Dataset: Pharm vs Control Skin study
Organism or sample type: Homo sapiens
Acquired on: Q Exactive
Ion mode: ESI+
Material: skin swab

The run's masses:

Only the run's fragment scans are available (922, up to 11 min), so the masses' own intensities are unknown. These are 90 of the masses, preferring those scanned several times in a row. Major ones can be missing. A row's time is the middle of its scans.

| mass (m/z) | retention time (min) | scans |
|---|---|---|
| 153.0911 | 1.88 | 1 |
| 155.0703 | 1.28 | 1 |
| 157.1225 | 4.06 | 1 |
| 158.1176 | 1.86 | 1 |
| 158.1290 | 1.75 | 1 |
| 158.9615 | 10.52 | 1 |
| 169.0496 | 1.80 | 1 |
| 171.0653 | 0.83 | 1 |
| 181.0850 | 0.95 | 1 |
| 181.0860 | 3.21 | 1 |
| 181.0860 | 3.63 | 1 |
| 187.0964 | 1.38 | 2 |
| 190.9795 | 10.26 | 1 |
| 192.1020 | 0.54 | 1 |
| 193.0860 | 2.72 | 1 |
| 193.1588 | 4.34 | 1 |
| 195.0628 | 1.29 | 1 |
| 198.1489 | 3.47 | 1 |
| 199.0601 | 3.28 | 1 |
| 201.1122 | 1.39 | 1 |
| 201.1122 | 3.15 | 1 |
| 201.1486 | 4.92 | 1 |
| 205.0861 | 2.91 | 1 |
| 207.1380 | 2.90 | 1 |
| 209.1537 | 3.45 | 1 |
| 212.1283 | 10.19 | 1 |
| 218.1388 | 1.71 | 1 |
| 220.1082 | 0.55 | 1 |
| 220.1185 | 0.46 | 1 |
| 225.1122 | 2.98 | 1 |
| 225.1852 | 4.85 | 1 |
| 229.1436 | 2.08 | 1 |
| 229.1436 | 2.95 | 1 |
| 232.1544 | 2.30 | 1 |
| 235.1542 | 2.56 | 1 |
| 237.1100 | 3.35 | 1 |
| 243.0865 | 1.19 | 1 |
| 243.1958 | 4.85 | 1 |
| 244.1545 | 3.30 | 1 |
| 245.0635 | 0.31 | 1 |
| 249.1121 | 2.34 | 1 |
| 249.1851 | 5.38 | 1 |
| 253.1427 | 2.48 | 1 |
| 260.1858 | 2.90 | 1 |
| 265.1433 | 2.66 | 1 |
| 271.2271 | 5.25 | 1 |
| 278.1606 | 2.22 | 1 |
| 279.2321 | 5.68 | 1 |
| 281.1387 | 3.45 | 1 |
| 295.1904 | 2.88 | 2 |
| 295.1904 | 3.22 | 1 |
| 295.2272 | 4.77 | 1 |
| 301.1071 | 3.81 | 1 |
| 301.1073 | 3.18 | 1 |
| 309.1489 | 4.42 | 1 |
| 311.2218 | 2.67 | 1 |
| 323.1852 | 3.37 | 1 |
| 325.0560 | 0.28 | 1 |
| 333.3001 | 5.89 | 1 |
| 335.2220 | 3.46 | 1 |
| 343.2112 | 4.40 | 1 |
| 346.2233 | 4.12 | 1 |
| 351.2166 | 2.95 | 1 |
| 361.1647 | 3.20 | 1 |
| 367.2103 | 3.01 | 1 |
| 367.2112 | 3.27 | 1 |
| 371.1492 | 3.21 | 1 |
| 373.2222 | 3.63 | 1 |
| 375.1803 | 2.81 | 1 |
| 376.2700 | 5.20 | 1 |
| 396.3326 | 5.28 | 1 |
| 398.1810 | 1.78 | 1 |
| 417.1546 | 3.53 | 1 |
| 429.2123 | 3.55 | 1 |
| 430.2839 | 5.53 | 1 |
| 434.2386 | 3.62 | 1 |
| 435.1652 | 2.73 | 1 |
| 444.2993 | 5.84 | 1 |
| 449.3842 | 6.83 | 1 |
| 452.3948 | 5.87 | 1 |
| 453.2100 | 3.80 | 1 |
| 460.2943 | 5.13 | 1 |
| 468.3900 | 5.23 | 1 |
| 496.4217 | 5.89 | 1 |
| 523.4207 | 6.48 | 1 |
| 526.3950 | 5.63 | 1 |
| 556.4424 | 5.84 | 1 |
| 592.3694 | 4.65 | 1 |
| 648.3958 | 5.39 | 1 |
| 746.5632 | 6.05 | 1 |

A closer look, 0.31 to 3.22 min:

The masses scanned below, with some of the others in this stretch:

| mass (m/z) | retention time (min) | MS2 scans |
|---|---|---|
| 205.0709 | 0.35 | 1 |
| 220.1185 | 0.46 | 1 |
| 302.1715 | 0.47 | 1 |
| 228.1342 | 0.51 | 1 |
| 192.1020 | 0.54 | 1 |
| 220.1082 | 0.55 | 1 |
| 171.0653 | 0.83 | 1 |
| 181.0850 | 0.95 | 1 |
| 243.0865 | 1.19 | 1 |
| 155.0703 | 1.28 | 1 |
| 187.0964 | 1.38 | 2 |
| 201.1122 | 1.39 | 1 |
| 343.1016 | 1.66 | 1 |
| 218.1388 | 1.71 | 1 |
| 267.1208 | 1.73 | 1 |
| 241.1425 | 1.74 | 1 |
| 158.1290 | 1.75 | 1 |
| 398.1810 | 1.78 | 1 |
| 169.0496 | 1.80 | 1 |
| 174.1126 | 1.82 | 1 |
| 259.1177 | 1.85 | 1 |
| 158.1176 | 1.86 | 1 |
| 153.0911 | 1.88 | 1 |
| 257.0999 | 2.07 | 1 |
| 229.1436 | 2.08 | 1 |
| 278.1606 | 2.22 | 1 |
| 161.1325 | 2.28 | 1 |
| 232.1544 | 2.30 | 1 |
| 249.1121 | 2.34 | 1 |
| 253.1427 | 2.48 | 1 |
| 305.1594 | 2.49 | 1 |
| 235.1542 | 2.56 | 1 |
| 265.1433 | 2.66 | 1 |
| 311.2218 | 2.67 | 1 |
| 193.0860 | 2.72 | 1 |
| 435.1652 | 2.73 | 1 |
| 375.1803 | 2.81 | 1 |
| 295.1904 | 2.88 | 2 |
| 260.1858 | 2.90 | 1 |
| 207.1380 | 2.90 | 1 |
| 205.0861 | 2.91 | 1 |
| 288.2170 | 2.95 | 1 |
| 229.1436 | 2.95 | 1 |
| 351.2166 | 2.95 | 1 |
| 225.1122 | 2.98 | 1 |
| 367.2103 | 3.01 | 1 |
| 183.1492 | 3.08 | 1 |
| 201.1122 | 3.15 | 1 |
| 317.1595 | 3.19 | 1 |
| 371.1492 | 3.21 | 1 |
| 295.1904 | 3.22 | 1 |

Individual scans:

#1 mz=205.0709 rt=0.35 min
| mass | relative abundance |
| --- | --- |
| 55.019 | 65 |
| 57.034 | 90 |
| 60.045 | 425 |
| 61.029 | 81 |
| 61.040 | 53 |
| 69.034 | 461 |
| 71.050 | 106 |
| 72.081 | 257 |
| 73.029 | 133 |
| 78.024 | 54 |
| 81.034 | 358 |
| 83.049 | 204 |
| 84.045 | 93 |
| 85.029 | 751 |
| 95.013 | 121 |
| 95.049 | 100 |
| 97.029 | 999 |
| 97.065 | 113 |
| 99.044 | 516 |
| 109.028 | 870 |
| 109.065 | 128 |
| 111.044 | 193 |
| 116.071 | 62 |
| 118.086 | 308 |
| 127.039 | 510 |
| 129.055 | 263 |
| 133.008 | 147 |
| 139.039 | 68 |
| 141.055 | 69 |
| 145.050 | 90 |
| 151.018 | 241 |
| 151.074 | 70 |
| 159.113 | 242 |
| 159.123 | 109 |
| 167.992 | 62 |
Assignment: The ion is C8H13O6+. (p = 1.00).
Fragment ions:
  145.050 = C6H9O4+ (C2H4O2 lost)
  141.055 = C7H9O3+ (CH2O2 + H2O lost)
  139.039 = C7H7O3+
  129.055 = C6H9O3+ (C2H4O3 lost)
  127.039 = C6H7O3+ (C2H6O3 lost)
  111.044 = C6H7O2+ (C2H6O4 lost)
  109.065 = C7H9O+ (CH4O5 lost)
  109.028 = C6H5O2+
  99.044 = C5H7O2+
  97.065 = C6H9O+
  97.029 = C5H5O2+
  95.049 = C6H7O+
  95.013 = C5H3O2+
  85.029 = C4H5O2+
  83.049 = C5H7O+
  81.034 = C5H5O+
  73.029 = C3H5O2+
  71.050 = C4H7O+
  69.034 = C4H5O+
  61.029 = C2H5O2+
  57.034 = C3H5O+
  55.019 = C3H3O+

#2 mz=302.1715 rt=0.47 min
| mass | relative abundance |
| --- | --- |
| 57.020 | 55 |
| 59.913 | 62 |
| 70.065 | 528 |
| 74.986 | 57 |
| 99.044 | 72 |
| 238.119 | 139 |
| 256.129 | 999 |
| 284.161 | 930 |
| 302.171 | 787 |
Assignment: Ion formula probably C13H24N3O5+. Another ion of the same compound would help confirm this. (p = 0.69).
Fragment ions:
  302.171 = precursor
  284.161 = C13H22N3O4+ (H2O lost)
  256.129 = C11H18N3O4+ (C2H6O lost)
  238.119 = C11H16N3O3+
  99.044 = C5H7O2+
  70.065 = C4H8N+

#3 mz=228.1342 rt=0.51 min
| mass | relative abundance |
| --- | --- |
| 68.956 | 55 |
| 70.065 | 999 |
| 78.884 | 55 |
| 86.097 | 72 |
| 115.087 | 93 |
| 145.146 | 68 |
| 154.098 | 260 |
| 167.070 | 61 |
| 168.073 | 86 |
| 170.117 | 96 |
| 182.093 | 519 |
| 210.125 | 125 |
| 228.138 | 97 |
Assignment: Ion C10H18N3O3+, likely [M+H]+ of C10H17N3O3; structure open. (p = 0.75).
Fragment ions:
  210.125 = C10H16N3O2+ (H2O lost)
  182.093 = C8H12N3O2+ (C2H6O lost)
  170.117 = C9H16NO2+ (CH2N2O lost)
  167.070 = C9H11O3+ (CH7N3 lost)
  154.098 = C7H12N3O+ (C3H6O2 lost)
  115.087 = C5H11N2O+
  86.097 = C5H12N+
  70.065 = C4H8N+

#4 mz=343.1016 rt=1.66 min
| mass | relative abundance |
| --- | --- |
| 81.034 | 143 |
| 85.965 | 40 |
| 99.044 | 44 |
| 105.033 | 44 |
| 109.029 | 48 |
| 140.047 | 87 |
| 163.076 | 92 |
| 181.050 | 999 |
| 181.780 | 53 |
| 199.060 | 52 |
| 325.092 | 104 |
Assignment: [M+H-H2O]+ of C15H20O10; a weak lead is COc1cc(C(=O)OCC2OC(O)C(O)C(O)C2O)cc(OC)c1O or something close to it. (p = 0.57). Class: Tannins.
Fragment ions:
  325.092 = C15H17O8+ (H2O lost)
  199.060 = C9H11O5+
  181.050 = C9H9O4+
  163.076 = C10H11O2+
  109.029 = C6H5O2+
  105.033 = C7H5O+
  99.044 = C5H7O2+
  81.034 = C5H5O+

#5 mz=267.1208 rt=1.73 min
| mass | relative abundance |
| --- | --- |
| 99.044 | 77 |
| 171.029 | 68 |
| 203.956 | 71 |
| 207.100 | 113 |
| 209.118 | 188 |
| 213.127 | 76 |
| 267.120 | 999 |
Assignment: Ion formula probably C12H20NaO5+. A better scan would help confirm this. (p = 0.76).
Fragment ions:
  267.120 = precursor
  209.118 = C12H17O3+
  207.100 = C10H16NaO3+ (C2H4O2 lost)
  99.044 = C5H7O2+

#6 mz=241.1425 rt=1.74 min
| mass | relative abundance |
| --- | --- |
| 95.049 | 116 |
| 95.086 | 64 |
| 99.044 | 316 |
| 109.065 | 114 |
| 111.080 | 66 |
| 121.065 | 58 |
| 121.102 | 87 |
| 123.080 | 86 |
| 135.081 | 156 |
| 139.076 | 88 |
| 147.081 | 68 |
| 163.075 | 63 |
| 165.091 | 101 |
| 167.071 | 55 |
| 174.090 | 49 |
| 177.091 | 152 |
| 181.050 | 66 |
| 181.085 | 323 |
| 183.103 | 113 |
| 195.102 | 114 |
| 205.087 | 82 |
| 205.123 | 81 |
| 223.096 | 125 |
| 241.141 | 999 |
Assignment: Precursor loses C6H10O4 to 95.086. Small ions: 167.071 C9H11O3+, 165.091 C10H13O2+, 139.076 C8H11O2+, 135.081 C9H11O+, 121.102 C9H13+, 121.065 C8H9O+, 111.080 C7H11O+, 109.065 C7H9O+, 99.044 C5H7O2+, 95.086 C7H11+, 95.049 C6H7O+. No confident formula. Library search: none.

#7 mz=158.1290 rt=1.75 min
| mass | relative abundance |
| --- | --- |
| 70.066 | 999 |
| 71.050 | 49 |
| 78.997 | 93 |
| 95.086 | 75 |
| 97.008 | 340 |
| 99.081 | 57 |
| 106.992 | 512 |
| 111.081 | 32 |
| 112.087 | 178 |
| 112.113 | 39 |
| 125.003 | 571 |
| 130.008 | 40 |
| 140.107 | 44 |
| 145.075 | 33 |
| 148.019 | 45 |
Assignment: Ion formula probably C7H16N3O+. Some main peaks are unassigned, so the spectrum may be mixed.

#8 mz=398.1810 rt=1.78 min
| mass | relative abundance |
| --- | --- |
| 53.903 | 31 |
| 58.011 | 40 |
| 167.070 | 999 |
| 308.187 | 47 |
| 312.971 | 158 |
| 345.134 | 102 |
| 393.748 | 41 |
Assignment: Ion formula probably C19H28NO8+. A better scan would help confirm this. (p = 0.84).
Fragment ions:
  345.134 = C19H21O6+ (2 H2O + NH3 lost)
  167.070 = C9H11O3+

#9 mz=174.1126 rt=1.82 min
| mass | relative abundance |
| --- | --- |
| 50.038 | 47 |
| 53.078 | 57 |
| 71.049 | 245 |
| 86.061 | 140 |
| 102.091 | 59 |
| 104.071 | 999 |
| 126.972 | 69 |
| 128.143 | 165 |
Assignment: Ion C8H16NO3+, likely [M+H]+ of C8H15NO3; structure open. (p = 0.82).
Fragment ions:
  104.071 = C4H10NO2+ (C4H6O lost)
  102.091 = C5H12NO+ (C3H4O2 lost)
  86.061 = C4H8NO+ (C4H8O2 lost)
  71.049 = C4H7O+

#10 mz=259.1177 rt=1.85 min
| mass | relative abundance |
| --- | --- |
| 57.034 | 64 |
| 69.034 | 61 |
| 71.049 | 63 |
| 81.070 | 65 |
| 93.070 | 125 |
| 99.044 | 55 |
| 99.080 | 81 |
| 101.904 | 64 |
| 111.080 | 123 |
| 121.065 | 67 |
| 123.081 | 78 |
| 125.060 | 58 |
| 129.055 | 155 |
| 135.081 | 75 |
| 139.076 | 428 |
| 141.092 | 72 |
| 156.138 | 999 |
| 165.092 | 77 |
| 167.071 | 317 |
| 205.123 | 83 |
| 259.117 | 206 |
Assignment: The ion is C12H19O6+. Another ion of the same compound would help confirm this. (p = 0.95).
Fragment ions:
  259.117 = precursor
  167.071 = C9H11O3+ (C3H8O3 lost)
  165.092 = C10H13O2+ (C2H6O4 lost)
  141.092 = C8H13O2+
  139.076 = C8H11O2+
  135.081 = C9H11O+
  129.055 = C6H9O3+
  125.060 = C7H9O2+
  121.065 = C8H9O+
  111.080 = C7H11O+
  99.080 = C6H11O+
  99.044 = C5H7O2+
  93.070 = C7H9+
  81.070 = C6H9+
  71.049 = C4H7O+
  69.034 = C4H5O+
  57.034 = C3H5O+

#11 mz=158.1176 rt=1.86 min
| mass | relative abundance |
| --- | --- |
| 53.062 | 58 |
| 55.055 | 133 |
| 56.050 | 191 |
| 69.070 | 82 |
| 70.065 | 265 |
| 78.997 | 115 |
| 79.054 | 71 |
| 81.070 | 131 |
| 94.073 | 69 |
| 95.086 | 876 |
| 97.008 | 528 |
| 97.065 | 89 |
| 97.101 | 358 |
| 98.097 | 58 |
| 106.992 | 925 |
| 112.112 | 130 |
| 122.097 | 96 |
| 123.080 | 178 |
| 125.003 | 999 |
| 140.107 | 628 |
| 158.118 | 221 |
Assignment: The ion is C8H16NO2+. (p = 0.99).
Fragment ions:
  158.118 = precursor
  140.107 = C8H14NO+ (H2O lost)
  122.097 = C8H12N+ (2 H2O lost)
  112.112 = C7H14N+ (CH2O2 lost)
  98.097 = C6H12N+ (C2H4O2 lost)
  97.101 = C7H13+ (CH3NO2 lost)
  97.065 = C6H9O+ (C2H7NO lost)
  95.086 = C7H11+ (CH5NO2 lost)
  81.070 = C6H9+ (C2H7NO2 lost)
  79.054 = C6H7+
  70.065 = C4H8N+ (C4H8O2 lost)
  69.070 = C5H9+ (C3H7NO2 lost)
  56.050 = C3H6N+
  55.055 = C4H7+

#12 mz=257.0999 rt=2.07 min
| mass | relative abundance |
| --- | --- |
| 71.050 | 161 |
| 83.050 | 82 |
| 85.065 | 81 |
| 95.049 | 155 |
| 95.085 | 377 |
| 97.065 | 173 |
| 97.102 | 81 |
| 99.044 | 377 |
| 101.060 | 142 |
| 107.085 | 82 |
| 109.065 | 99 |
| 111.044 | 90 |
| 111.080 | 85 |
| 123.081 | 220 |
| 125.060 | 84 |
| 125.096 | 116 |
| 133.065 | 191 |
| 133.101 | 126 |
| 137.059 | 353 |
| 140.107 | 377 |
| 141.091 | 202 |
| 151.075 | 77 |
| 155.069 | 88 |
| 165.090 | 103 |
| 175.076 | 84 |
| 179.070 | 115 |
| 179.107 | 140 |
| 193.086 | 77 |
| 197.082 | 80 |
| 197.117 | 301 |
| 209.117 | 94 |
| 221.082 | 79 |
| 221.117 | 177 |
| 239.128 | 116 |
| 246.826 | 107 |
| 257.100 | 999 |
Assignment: Ion C10H18NaO6+, likely [M+Na]+ of C10H18O6; structure open. (p = 0.92). Class: Hydroxy acids and derivatives. Another ion of the same compound would help confirm this.
Fragment ions:
  257.100 = precursor
  197.082 = C10H13O4+
  179.070 = C10H11O3+
  165.090 = C10H13O2+
  155.069 = C6H12NaO3+
  151.075 = C9H11O2+
  141.091 = C8H13O2+
  137.059 = C8H9O2+
  133.065 = C9H9O+
  125.096 = C8H13O+
  125.060 = C7H9O2+
  111.080 = C7H11O+
  111.044 = C6H7O2+
  109.065 = C7H9O+
  107.085 = C8H11+
  101.060 = C5H9O2+
  99.044 = C5H7O2+
  97.102 = C7H13+
  97.065 = C6H9O+
  95.085 = C7H11+
  95.049 = C6H7O+
  85.065 = C5H9O+
  83.050 = C5H7O+
  71.050 = C4H7O+

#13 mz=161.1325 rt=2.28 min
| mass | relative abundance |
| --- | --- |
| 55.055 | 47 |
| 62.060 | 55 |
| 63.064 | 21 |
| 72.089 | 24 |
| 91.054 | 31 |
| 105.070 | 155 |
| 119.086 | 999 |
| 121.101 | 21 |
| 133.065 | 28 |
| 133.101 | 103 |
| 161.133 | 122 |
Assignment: The ion is C12H17+. (p = 1.00).
Fragment ions:
  161.133 = precursor
  133.101 = C10H13+ (C2H4 lost)
  119.086 = C9H11+ (C3H6 lost)
  105.070 = C8H9+ (C4H8 lost)
  55.055 = C4H7+

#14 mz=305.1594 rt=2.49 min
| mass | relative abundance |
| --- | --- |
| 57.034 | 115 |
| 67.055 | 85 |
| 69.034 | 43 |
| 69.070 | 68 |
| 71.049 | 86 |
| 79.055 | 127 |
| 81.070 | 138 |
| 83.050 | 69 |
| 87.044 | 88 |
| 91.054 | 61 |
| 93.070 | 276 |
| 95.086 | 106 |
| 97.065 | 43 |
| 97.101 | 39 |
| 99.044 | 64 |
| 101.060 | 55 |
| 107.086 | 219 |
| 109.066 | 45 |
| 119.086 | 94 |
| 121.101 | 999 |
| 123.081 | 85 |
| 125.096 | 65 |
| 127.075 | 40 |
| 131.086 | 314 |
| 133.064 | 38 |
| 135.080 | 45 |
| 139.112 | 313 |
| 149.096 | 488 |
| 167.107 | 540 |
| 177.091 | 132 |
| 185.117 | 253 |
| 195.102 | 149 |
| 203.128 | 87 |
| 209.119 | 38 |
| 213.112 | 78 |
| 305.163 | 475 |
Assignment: Ion C14H25O7+, likely [M+H]+ of C14H24O7; structure open. (p = 0.80).
Fragment ions:
  305.163 = precursor
  213.112 = C11H17O4+ (C3H8O3 lost)
  203.128 = C10H19O4+
  195.102 = C11H15O3+
  185.117 = C10H17O3+
  177.091 = C11H13O2+
  167.107 = C10H15O2+
  149.096 = C10H13O+
  139.112 = C9H15O+
  135.080 = C9H11O+
  131.086 = C10H11+
  127.075 = C7H11O2+
  125.096 = C8H13O+
  121.101 = C9H13+
  119.086 = C9H11+
  109.066 = C7H9O+
  107.086 = C8H11+
  101.060 = C5H9O2+
  99.044 = C5H7O2+
  97.065 = C6H9O+
  95.086 = C7H11+
  93.070 = C7H9+
  91.054 = C7H7+
  87.044 = C4H7O2+
  83.050 = C5H7O+
  81.070 = C6H9+
  79.055 = C6H7+
  71.049 = C4H7O+
  69.070 = C5H9+
  69.034 = C4H5O+
  67.055 = C5H7+
  57.034 = C3H5O+

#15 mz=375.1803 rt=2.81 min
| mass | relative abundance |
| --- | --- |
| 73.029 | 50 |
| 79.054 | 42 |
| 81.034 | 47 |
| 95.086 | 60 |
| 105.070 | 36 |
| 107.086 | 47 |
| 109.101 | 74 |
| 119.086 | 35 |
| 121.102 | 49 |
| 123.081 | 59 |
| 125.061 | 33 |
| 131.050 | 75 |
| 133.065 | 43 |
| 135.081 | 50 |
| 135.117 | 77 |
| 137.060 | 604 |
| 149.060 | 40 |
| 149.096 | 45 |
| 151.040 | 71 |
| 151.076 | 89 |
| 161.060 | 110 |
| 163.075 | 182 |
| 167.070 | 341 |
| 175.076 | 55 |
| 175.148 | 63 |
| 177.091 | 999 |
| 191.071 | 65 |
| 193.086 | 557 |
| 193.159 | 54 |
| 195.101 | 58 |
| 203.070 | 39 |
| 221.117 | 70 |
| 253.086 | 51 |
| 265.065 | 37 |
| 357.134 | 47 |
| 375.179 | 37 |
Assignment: The ion is C21H27O6+. (p = 0.97).
Fragment ions:
  375.179 = precursor
  221.117 = C13H17O3+
  195.101 = C11H15O3+
  193.159 = C13H21O+
  193.086 = C11H13O3+
  191.071 = C11H11O3+
  177.091 = C11H13O2+
  175.148 = C13H19+
  175.076 = C11H11O2+
  167.070 = C9H11O3+
  163.075 = C10H11O2+
  161.060 = C10H9O2+
  151.076 = C9H11O2+
  151.040 = C8H7O3+
  149.096 = C10H13O+
  137.060 = C8H9O2+
  135.117 = C10H15+
  135.081 = C9H11O+
  133.065 = C9H9O+
  131.050 = C9H7O+
  121.102 = C9H13+
  109.101 = C8H13+
  107.086 = C8H11+
  95.086 = C7H11+
  81.034 = C5H5O+
  79.054 = C6H7+
  73.029 = C3H5O2+

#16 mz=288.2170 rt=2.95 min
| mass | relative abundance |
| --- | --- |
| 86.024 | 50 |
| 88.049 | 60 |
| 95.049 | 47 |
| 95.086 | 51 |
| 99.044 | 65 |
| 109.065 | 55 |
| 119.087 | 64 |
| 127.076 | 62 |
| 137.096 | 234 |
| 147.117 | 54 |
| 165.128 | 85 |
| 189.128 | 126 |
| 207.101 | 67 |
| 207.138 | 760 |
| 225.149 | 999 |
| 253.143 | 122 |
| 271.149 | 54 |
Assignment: Ion C15H30NO4+, likely [M+NH4]+ of C15H26O4; structure open. (p = 0.95).
Fragment ions:
  225.149 = C13H21O3+
  207.138 = C13H19O2+
  189.128 = C13H17O+
  147.117 = C11H15+
  137.096 = C9H13O+
  127.076 = C7H11O2+
  119.087 = C9H11+
  109.065 = C7H9O+
  99.044 = C5H7O2+
  95.086 = C7H11+
  95.049 = C6H7O+

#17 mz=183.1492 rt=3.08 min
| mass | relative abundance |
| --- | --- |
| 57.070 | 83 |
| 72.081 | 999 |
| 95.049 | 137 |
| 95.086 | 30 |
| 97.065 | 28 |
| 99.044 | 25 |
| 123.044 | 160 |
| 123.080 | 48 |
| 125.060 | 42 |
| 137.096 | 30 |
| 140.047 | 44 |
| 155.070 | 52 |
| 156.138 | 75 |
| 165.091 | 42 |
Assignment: Ion C10H19N2O+, likely [M+H]+ of C10H18N2O; structure open. (p = 0.99).
Fragment ions:
  156.138 = C9H18NO+ (HCN lost)
  95.049 = C6H7O+ (C4H12N2 lost)
  72.081 = C4H10N+
  57.070 = C4H9+

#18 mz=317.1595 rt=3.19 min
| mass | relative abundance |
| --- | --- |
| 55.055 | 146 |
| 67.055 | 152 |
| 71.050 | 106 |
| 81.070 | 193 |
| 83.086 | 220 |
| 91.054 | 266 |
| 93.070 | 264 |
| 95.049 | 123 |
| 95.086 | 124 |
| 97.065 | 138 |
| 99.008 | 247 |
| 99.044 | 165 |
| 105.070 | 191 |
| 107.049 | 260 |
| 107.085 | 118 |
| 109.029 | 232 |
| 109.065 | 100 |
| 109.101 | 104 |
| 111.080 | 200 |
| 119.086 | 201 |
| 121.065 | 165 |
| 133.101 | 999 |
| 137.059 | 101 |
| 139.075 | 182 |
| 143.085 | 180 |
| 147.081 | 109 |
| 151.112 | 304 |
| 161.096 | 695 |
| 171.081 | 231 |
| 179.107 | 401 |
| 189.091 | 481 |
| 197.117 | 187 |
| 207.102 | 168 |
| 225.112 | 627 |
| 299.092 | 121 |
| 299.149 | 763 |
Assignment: The ion is C15H25O7+. (p = 0.99).
Fragment ions:
  299.149 = C15H23O6+ (H2O lost)
  225.112 = C12H17O4+ (C3H8O3 lost)
  207.102 = C12H15O3+
  197.117 = C11H17O3+
  189.091 = C12H13O2+
  179.107 = C11H15O2+
  171.081 = C12H11O+
  161.096 = C11H13O+
  151.112 = C10H15O+
  147.081 = C10H11O+
  143.085 = C11H11+
  139.075 = C8H11O2+
  137.059 = C8H9O2+
  133.101 = C10H13+
  121.065 = C8H9O+
  119.086 = C9H11+
  111.080 = C7H11O+
  109.101 = C8H13+
  109.065 = C7H9O+
  109.029 = C6H5O2+
  107.085 = C8H11+
  107.049 = C7H7O+
  105.070 = C8H9+
  99.044 = C5H7O2+
  99.008 = C4H3O3+
  97.065 = C6H9O+
  95.086 = C7H11+
  95.049 = C6H7O+
  93.070 = C7H9+
  91.054 = C7H7+
  83.086 = C6H11+
  81.070 = C6H9+
  71.050 = C4H7O+
  67.055 = C5H7+
  55.055 = C4H7+

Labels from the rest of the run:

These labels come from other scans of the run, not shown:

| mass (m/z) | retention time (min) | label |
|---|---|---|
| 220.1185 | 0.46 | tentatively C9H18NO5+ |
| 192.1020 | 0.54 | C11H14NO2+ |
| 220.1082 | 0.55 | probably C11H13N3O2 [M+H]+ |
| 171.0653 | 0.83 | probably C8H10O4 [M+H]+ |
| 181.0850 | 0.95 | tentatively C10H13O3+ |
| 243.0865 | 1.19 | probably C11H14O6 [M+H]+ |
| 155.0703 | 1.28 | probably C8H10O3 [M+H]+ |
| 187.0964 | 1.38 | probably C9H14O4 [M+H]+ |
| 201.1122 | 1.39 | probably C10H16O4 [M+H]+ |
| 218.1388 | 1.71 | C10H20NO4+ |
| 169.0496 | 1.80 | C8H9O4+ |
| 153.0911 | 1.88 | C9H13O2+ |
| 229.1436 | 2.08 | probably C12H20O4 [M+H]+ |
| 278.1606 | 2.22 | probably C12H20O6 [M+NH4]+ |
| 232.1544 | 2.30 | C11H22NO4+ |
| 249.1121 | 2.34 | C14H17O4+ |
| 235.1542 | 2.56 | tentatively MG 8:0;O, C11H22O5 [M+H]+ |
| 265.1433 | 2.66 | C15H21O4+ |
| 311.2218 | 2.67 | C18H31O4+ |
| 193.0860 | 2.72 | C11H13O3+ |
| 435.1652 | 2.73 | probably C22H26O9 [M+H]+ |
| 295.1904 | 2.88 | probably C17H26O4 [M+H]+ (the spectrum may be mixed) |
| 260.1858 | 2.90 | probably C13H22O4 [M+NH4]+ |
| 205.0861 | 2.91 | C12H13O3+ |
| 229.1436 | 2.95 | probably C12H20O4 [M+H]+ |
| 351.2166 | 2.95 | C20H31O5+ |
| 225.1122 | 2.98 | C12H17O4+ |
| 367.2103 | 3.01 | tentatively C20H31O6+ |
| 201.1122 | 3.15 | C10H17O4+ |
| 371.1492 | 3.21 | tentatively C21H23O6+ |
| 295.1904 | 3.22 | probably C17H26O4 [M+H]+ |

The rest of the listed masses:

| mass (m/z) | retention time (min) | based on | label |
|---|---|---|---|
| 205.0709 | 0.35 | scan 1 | C8H13O6+ |
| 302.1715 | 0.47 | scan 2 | tentatively C13H24N3O5+ |
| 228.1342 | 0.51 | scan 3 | probably C10H17N3O3 [M+H]+ |
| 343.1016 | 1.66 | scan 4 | tentatively COc1cc(C(=O)OCC2OC(O)C(O)C(O)C2O)cc(OC)c1O or an isomer, C15H20O10 [M+H-H2O]+ |
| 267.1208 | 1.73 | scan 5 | tentatively C12H20NaO5+ |
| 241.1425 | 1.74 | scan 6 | not assigned |
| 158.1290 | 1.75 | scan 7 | tentatively C7H16N3O+ (the spectrum may be mixed) |
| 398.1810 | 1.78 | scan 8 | tentatively C19H28NO8+ |
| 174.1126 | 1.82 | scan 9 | probably C8H15NO3 [M+H]+ |
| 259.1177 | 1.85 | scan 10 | probably C12H19O6+ |
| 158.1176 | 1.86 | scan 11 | C8H16NO2+ |
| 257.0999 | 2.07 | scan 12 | probably C10H18O6 [M+Na]+ |
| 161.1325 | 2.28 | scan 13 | C12H17+ |
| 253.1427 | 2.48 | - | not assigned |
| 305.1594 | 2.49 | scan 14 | probably C14H24O7 [M+H]+ |
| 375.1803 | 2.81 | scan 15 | C21H27O6+ |
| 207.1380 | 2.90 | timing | probably [M+H-2H2O]+ of the molecule that gives 260.1858 (C13H22O4) |
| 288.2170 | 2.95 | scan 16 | probably C15H26O4 [M+NH4]+ |
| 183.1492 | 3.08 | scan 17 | probably C10H18N2O [M+H]+ |
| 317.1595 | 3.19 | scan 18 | C15H25O7+ |

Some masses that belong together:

- At 2.90 min, 2 masses probably come from one molecule, C13H22O4: 260.1858 [M+NH4]+ and 207.1380 [M+H-2H2O]+.